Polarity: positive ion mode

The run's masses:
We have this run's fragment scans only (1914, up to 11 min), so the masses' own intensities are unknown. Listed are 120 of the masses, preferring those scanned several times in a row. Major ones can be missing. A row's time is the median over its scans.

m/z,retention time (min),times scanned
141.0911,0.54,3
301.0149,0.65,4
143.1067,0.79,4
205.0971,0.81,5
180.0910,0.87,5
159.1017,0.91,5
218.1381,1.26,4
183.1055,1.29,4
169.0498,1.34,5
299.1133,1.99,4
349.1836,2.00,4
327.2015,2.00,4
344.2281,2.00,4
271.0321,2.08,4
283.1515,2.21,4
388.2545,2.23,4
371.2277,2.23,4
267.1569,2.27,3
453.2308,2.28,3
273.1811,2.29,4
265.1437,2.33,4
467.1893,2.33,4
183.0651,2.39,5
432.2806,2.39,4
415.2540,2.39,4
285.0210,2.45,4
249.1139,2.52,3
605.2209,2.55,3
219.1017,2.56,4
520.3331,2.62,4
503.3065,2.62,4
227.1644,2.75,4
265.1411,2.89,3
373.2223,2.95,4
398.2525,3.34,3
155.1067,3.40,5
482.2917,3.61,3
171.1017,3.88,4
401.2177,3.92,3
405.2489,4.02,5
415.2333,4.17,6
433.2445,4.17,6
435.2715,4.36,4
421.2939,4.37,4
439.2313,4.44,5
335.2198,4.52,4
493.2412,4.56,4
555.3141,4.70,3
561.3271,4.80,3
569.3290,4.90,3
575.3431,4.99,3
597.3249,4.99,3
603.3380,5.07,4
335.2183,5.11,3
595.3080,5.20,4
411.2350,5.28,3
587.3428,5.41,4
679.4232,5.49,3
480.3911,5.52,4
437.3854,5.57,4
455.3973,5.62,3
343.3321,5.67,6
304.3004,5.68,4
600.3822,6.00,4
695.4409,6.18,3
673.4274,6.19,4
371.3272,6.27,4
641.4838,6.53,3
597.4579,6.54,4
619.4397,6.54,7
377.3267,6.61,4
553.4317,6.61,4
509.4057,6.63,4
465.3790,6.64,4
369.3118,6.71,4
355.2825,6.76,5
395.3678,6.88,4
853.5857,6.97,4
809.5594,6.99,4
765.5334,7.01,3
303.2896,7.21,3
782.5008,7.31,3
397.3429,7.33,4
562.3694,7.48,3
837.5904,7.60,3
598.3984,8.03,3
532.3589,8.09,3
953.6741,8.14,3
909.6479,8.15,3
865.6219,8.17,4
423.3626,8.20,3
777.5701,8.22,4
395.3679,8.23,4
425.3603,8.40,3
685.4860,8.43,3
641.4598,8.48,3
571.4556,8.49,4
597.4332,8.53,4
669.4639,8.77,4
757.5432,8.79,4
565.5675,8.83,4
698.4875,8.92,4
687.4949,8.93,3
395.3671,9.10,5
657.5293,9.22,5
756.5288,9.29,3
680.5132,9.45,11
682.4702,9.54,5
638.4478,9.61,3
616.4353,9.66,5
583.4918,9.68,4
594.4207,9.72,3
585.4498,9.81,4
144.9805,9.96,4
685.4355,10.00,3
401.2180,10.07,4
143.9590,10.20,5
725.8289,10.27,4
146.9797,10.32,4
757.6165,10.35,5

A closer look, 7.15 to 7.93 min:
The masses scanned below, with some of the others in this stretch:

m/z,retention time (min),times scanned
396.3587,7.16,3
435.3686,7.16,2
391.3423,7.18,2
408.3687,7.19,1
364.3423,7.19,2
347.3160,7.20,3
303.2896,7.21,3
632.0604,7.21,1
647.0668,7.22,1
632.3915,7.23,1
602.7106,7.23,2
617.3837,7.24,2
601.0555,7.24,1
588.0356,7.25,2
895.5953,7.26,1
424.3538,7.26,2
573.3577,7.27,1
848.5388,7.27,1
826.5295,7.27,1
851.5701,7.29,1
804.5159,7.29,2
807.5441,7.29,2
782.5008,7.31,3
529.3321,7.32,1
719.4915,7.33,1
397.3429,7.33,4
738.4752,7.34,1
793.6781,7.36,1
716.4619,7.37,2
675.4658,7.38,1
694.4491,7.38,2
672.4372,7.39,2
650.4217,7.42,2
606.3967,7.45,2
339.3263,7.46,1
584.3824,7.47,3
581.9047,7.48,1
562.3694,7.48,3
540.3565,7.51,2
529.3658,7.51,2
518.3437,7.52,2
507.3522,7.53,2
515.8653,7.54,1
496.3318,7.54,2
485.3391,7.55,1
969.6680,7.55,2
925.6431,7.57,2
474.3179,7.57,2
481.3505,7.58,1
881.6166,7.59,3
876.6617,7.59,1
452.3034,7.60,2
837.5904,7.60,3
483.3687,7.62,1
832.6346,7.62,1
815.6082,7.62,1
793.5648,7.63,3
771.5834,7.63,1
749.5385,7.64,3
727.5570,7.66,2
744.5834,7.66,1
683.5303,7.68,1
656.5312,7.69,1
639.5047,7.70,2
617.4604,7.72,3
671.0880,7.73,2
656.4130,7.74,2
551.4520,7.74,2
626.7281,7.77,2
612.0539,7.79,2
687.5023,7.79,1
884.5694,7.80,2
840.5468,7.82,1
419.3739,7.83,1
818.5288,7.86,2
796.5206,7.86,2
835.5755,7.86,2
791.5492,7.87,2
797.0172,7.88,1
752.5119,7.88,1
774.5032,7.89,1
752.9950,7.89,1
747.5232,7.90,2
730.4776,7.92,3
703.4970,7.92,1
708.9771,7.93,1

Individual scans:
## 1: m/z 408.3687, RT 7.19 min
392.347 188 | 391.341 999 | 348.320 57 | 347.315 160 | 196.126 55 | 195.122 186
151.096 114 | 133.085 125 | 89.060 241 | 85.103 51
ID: Tentatively 2-[2-[2-(2-tetradecoxyethoxy)ethoxy]ethoxy]ethanol, CCCCCCCCCCCCCCOCCOCCOCCOCCO or a related isomer (C22H46O5, [M+NH4]+).
Peak formulas, by exact mass: 151.096 C6H15O4+; 195.122 C8H19O5+; 347.315 C20H43O4+ (C2H7NO lost); 391.341 C22H47O5+ (NH3 lost)

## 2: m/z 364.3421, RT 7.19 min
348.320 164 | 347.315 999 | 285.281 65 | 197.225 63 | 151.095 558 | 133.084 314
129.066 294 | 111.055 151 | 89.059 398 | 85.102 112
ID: Ion C20H46NO4+, likely [M+NH4]+ of C20H42O4; structure open. A better scan would help confirm this.
Chance of each structure for C20H42O4 [M+NH4]+: 2-[2-(2-tetradecoxyethoxy)ethoxy]ethanol, CCCCCCCCCCCCCCOCCOCCOCCO: 0.24; none of these: 0.76
Peak formulas, by exact mass: 85.102 C6H13+; 347.315 C20H43O4+ (NH3 lost)

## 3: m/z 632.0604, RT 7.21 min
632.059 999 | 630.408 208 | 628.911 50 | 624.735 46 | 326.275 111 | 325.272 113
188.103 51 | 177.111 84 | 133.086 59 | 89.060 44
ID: Fragments with one fitting formula: 89.060 C4H9O2+. Often a marker: 89.060 (polyethylene glycol unit); isomers are possible.

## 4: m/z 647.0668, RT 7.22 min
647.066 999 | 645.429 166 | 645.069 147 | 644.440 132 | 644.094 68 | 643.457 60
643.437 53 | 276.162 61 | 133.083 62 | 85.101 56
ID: Fragments with one fitting formula: 85.101 C6H13+.

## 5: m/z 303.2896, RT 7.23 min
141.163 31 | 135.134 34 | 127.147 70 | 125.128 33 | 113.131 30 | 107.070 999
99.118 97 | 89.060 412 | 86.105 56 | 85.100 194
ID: Best ion formula, uncertain: C18H39O3+. A better scan would help confirm this.
Chance of each structure for C18H38O3 [M+H]+: 2-(2-tetradecoxyethoxy)ethanol, CCCCCCCCCCCCCCOCCOCCO: 0.10; 2-methoxy-3-tetradecoxypropan-1-ol, CCCCCCCCCCCCCCOCC(CO)OC: 0.06; 2-(2-tetradecan-4-yloxyethoxy)ethanol, CCCCCCCCCCC(CCC)OCCOCCO: 0.05; 2-(2-tetradecan-7-yloxyethoxy)ethanol, CCCCCCCC(CCCCCC)OCCOCCO: 0.03; 2-[2-(8-ethyldodecan-6-yloxy)ethoxy]ethanol, CCCCCC(CC(CC)CCCC)OCCOCCO: 0.03; none of these: 0.73
Peak formulas, by exact mass: 99.118 C7H15+; 107.070 C4H11O3+ (C14H28 lost)

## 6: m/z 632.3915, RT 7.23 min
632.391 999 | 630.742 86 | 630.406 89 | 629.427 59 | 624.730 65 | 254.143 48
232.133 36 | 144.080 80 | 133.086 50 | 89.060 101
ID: Fragments with one fitting formula: 89.060 C4H9O2+. Often a marker: 89.060 (polyethylene glycol unit); isomers are possible.

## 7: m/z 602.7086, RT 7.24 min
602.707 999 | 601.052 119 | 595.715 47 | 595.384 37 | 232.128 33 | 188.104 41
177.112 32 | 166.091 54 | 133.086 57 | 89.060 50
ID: Fragments with one fitting formula: 89.060 C4H9O2+. Often a marker: 89.060 (polyethylene glycol unit); isomers are possible.

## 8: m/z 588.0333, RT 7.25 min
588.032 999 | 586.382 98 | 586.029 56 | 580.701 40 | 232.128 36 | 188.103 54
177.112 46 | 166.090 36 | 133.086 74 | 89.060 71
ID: Fragments with one fitting formula: 89.060 C4H9O2+. Often a marker: 89.060 (polyethylene glycol unit); isomers are possible.

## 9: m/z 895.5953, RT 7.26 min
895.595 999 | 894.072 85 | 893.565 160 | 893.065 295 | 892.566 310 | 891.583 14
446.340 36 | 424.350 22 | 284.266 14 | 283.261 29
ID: Best ion formula, uncertain: C44H88NaO16+. Another ion of the same compound would help confirm this.

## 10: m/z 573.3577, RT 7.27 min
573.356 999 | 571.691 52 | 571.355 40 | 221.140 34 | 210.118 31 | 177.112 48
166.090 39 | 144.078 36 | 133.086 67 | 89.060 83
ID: Fragments with one fitting formula: 89.060 C4H9O2+. Often a marker: 89.060 (polyethylene glycol unit); isomers are possible.

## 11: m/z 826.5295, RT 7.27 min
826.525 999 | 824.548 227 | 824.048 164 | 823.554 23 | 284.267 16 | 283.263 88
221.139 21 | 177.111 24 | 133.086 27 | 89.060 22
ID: Fragments with one fitting formula: 89.060 C4H9O2+.

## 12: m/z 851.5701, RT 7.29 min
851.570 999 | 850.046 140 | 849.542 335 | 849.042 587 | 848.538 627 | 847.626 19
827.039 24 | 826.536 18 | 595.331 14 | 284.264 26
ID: Best ion formula, uncertain: C42H84NaO15+. Another ion of the same compound would help confirm this.

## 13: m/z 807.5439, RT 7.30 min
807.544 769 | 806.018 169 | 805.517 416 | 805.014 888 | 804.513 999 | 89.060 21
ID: Best ion formula, uncertain: C40H80NaO14+. Another ion of the same compound would help confirm this.

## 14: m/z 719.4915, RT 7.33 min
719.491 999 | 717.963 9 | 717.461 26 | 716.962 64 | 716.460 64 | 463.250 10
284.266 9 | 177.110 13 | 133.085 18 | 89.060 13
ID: Best ion formula, uncertain: C36H72NaO12+.

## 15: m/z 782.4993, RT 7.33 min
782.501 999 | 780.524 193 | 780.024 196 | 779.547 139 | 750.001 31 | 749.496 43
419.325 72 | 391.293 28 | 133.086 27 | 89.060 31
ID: Fragments with one fitting formula: 89.060 C4H9O2+. Often a marker: 89.060 (polyethylene glycol unit); isomers are possible.

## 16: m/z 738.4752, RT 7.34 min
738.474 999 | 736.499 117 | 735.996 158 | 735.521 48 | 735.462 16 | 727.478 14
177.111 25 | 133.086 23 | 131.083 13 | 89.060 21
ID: Fragments with one fitting formula: 89.060 C4H9O2+.

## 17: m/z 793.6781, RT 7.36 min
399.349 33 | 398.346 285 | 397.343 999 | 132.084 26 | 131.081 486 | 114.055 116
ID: Best ion formula, uncertain: C46H89N4O6+. Another ion of the same compound would help confirm this.
Peak formulas, by exact mass: 114.055 C5H8NO2+; 131.081 C5H11N2O2+; 397.343 C23H45N2O3+

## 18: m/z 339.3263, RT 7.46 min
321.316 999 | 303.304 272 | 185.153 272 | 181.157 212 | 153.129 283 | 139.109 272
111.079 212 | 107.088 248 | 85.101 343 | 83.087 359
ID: Composition C22H43O2+; not identified further.

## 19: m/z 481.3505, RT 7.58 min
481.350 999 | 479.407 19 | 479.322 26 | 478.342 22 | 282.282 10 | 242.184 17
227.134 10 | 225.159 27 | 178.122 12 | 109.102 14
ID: Best ion formula, uncertain: C26H50NaO6+. Another ion of the same compound would help confirm this.

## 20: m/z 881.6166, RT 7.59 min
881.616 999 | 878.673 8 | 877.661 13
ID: Best ion formula, uncertain: C44H90NaO15+. Another ion of the same compound would help confirm this.

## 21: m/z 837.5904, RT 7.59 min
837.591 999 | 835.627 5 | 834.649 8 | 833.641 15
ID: Best ion formula, uncertain: C42H86NaO14+. Another ion of the same compound would help confirm this.

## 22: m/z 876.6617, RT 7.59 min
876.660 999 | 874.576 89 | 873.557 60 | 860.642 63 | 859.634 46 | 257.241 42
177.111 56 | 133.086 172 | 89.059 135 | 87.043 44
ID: Best ion formula, uncertain: C44H94NO15+.

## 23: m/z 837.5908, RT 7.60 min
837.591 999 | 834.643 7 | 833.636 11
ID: Best ion formula, uncertain: C42H86NaO14+. Another ion of the same compound would help confirm this.

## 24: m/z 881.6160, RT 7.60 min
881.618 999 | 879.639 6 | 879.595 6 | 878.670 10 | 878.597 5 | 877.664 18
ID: Best ion formula, uncertain: C44H90NaO15+. Another ion of the same compound would help confirm this.

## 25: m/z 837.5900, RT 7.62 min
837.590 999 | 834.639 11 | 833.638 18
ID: Best ion formula, uncertain: C42H86NaO14+. Another ion of the same compound would help confirm this.

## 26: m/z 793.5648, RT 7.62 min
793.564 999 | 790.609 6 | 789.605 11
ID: Best ion formula, uncertain: C40H82NaO13+. Another ion of the same compound would help confirm this.

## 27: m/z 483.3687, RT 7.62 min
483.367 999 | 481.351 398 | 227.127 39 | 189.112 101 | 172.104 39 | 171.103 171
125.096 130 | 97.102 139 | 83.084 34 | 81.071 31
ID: Best ion formula, uncertain: C28H51O6+. A better scan would help confirm this.

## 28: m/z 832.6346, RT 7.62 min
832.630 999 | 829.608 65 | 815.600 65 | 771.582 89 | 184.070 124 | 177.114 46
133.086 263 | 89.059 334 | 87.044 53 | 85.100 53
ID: Fragments with one fitting formula: 89.059 C4H9O2+, 87.044 C4H7O2+. Often a marker: 89.059 (polyethylene glycol unit); isomers are possible.

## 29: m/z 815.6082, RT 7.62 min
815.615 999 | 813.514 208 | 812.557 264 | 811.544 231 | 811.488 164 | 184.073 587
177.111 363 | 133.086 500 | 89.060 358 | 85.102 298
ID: Fragments with one fitting formula: 89.060 C4H9O2+, 85.102 C6H13+. Often a marker: 89.060 (polyethylene glycol unit); isomers are possible.

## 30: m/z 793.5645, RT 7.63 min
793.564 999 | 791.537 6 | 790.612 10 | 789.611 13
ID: Best ion formula, uncertain: C40H82NaO13+. Another ion of the same compound would help confirm this.

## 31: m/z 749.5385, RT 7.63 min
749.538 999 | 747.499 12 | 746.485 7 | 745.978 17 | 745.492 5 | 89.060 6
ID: Best ion formula, uncertain: C38H78NaO12+. Another ion of the same compound would help confirm this.

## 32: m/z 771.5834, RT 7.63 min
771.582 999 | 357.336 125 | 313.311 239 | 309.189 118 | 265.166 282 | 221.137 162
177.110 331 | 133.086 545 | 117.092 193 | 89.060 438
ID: Ion C40H83O13+, likely [M+H]+ of C40H82O13; structure open.
Chance of each structure for C40H82O13 [M+H]+: CCCCCCCCCCCCCCCCOCCOCCOCCOCCOCCOCCOCCOCCOCCOCCOCCOCCO: 0.32; none of these: 0.68
Peak formulas, by exact mass: 89.060 C4H9O2+; 117.092 C6H13O2+; 313.311 C20H41O2+; 357.336 C22H45O3+; 771.582 C40H83O13+ precursor

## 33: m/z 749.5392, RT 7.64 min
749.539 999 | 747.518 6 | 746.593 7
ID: Best ion formula, uncertain: C38H78NaO12+. Another ion of the same compound would help confirm this.

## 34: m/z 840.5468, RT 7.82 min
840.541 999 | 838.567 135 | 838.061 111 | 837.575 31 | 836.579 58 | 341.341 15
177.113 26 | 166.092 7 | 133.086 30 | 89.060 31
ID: Fragments with one fitting formula: 89.060 C4H9O2+. Often a marker: 89.060 (polyethylene glycol unit); isomers are possible.

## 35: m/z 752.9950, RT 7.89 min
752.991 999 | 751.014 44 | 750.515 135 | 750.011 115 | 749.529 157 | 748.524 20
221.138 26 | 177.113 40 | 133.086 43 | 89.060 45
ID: Fragments with one fitting formula: 89.060 C4H9O2+. Often a marker: 89.060 (polyethylene glycol unit); isomers are possible.

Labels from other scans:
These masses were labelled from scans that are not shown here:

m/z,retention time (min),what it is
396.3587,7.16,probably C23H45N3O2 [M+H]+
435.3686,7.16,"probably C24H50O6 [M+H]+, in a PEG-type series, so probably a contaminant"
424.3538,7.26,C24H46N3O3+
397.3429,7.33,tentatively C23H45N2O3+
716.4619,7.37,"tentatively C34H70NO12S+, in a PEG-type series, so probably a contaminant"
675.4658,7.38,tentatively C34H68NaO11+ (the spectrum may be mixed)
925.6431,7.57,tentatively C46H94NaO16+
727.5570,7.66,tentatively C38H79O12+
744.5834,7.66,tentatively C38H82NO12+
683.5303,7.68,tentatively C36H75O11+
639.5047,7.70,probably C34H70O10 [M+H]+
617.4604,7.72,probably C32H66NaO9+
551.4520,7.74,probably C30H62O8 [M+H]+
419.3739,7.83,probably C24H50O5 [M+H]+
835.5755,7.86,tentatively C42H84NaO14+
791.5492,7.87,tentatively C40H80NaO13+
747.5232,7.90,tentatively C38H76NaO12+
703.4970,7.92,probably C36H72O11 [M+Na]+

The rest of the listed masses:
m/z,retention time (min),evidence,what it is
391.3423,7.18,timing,"probably [M+H]+ of the molecule that gives 408.3687 (C22H46O5), usually a lab contaminant"
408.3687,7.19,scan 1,"tentatively 2-[2-[2-(2-tetradecoxyethoxy)ethoxy]ethoxy]ethanol or an isomer, C22H46O5 [M+NH4]+, usually a lab contaminant"
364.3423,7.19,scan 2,probably C20H42O4 [M+NH4]+
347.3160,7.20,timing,probably [M+H]+ of the molecule that gives 364.3423 (C20H42O4)
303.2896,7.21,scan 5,"tentatively C18H39O3+, in a PEG-type series, so probably a contaminant"
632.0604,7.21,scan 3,unlabelled
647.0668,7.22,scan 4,unlabelled
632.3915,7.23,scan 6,unlabelled
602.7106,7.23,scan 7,unlabelled
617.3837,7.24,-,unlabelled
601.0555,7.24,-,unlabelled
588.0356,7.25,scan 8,unlabelled
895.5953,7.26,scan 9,tentatively C44H88NaO16+
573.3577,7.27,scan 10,unlabelled
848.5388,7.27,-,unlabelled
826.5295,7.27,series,"likely a PEG-type polymer or detergent, in a series 44.026 Da apart in neutral mass"
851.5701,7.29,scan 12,tentatively C42H84NaO15+
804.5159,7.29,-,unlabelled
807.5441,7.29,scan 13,tentatively C40H80NaO14+
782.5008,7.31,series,"likely a PEG-type polymer or detergent, in a series 44.026 Da apart in neutral mass"
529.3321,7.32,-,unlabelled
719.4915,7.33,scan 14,tentatively C36H72NaO12+
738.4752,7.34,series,"likely a PEG-type polymer or detergent, in a series 44.026 Da apart in neutral mass"
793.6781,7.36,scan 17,tentatively C46H89N4O6+
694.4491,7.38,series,"likely a PEG-type polymer or detergent, in a series 44.026 Da apart in neutral mass"
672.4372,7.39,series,"likely a PEG-type polymer or detergent, in a series 44.026 Da apart in neutral mass"
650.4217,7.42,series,"likely a PEG-type polymer or detergent, in a series 44.026 Da apart in neutral mass"
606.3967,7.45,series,"likely a PEG-type polymer or detergent, in a series 44.026 Da apart in neutral mass"
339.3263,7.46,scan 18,probably C22H43O2+
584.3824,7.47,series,"likely a PEG-type polymer or detergent, in a series 44.026 Da apart in neutral mass"
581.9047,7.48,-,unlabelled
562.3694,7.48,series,"likely a PEG-type polymer or detergent, in a series 44.026 Da apart in neutral mass"
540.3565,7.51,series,"likely a PEG-type polymer or detergent, in a series 44.026 Da apart in neutral mass"
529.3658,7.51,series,"likely a PEG-type polymer or detergent, in a series 44.026 Da apart in neutral mass"
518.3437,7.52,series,"likely a PEG-type polymer or detergent, in a series 44.026 Da apart in neutral mass"
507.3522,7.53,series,"likely a PEG-type polymer or detergent, in a series 44.026 Da apart in neutral mass"
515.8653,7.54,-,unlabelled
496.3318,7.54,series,"likely a PEG-type polymer or detergent, in a series 44.026 Da apart in neutral mass"
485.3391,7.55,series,"likely a PEG-type polymer or detergent, in a series 44.026 Da apart in neutral mass"
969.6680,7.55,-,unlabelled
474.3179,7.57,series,"likely a PEG-type polymer or detergent, in a series 44.026 Da apart in neutral mass"
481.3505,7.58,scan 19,tentatively C26H50NaO6+
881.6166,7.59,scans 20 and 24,tentatively C44H90NaO15+
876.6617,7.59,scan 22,tentatively C44H94NO15+
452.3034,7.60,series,"likely a PEG-type polymer or detergent, in a series 44.026 Da apart in neutral mass"
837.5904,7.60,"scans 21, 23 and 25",tentatively C42H86NaO14+
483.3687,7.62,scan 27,tentatively C28H51O6+
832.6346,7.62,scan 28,unlabelled
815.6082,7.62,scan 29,unlabelled
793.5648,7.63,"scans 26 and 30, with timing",probably [M+Na]+ of the molecule that gives 771.5834 (C40H82O13)
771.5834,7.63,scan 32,probably C40H82O13 [M+H]+
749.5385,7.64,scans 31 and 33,tentatively C38H78NaO12+
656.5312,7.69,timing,probably [M+NH4]+ of the molecule that gives 639.5047 (C34H70O10)
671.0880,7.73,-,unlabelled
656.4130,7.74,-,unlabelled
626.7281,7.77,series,"likely a PEG-type polymer or detergent, in a series 44.026 Da apart in neutral mass"
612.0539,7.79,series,"likely a PEG-type polymer or detergent, in a series 44.026 Da apart in neutral mass"
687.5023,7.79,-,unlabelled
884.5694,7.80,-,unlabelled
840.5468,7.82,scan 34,unlabelled
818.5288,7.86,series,"likely a PEG-type polymer or detergent, in a series 44.026 Da apart in neutral mass"
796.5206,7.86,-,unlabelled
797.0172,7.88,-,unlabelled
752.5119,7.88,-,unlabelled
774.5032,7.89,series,"likely a PEG-type polymer or detergent, in a series 44.026 Da apart in neutral mass"
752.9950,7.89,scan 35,unlabelled
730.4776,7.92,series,"likely a PEG-type polymer or detergent, in a series 44.026 Da apart in neutral mass"
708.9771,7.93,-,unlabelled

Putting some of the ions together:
- At 7.19 min, 2 masses probably come from one molecule, tentatively 2-[2-[2-(2-tetradecoxyethoxy)ethoxy]ethoxy]ethanol or an isomer (C22H46O5), usually a lab contaminant: 408.3687 [M+NH4]+ and 391.3423 [M+H]+.
- At 7.19 min, 2 masses probably come from one molecule, C20H42O4: 364.3423 [M+NH4]+ and 347.3160 [M+H]+.
- At 7.63 min, 2 masses probably come from one molecule, C40H82O13: 771.5834 [M+H]+ and 793.5648 [M+Na]+.
- At 7.70 min, 2 masses probably come from one molecule, C34H70O10: 639.5047 [M+H]+ and 656.5312 [M+NH4]+.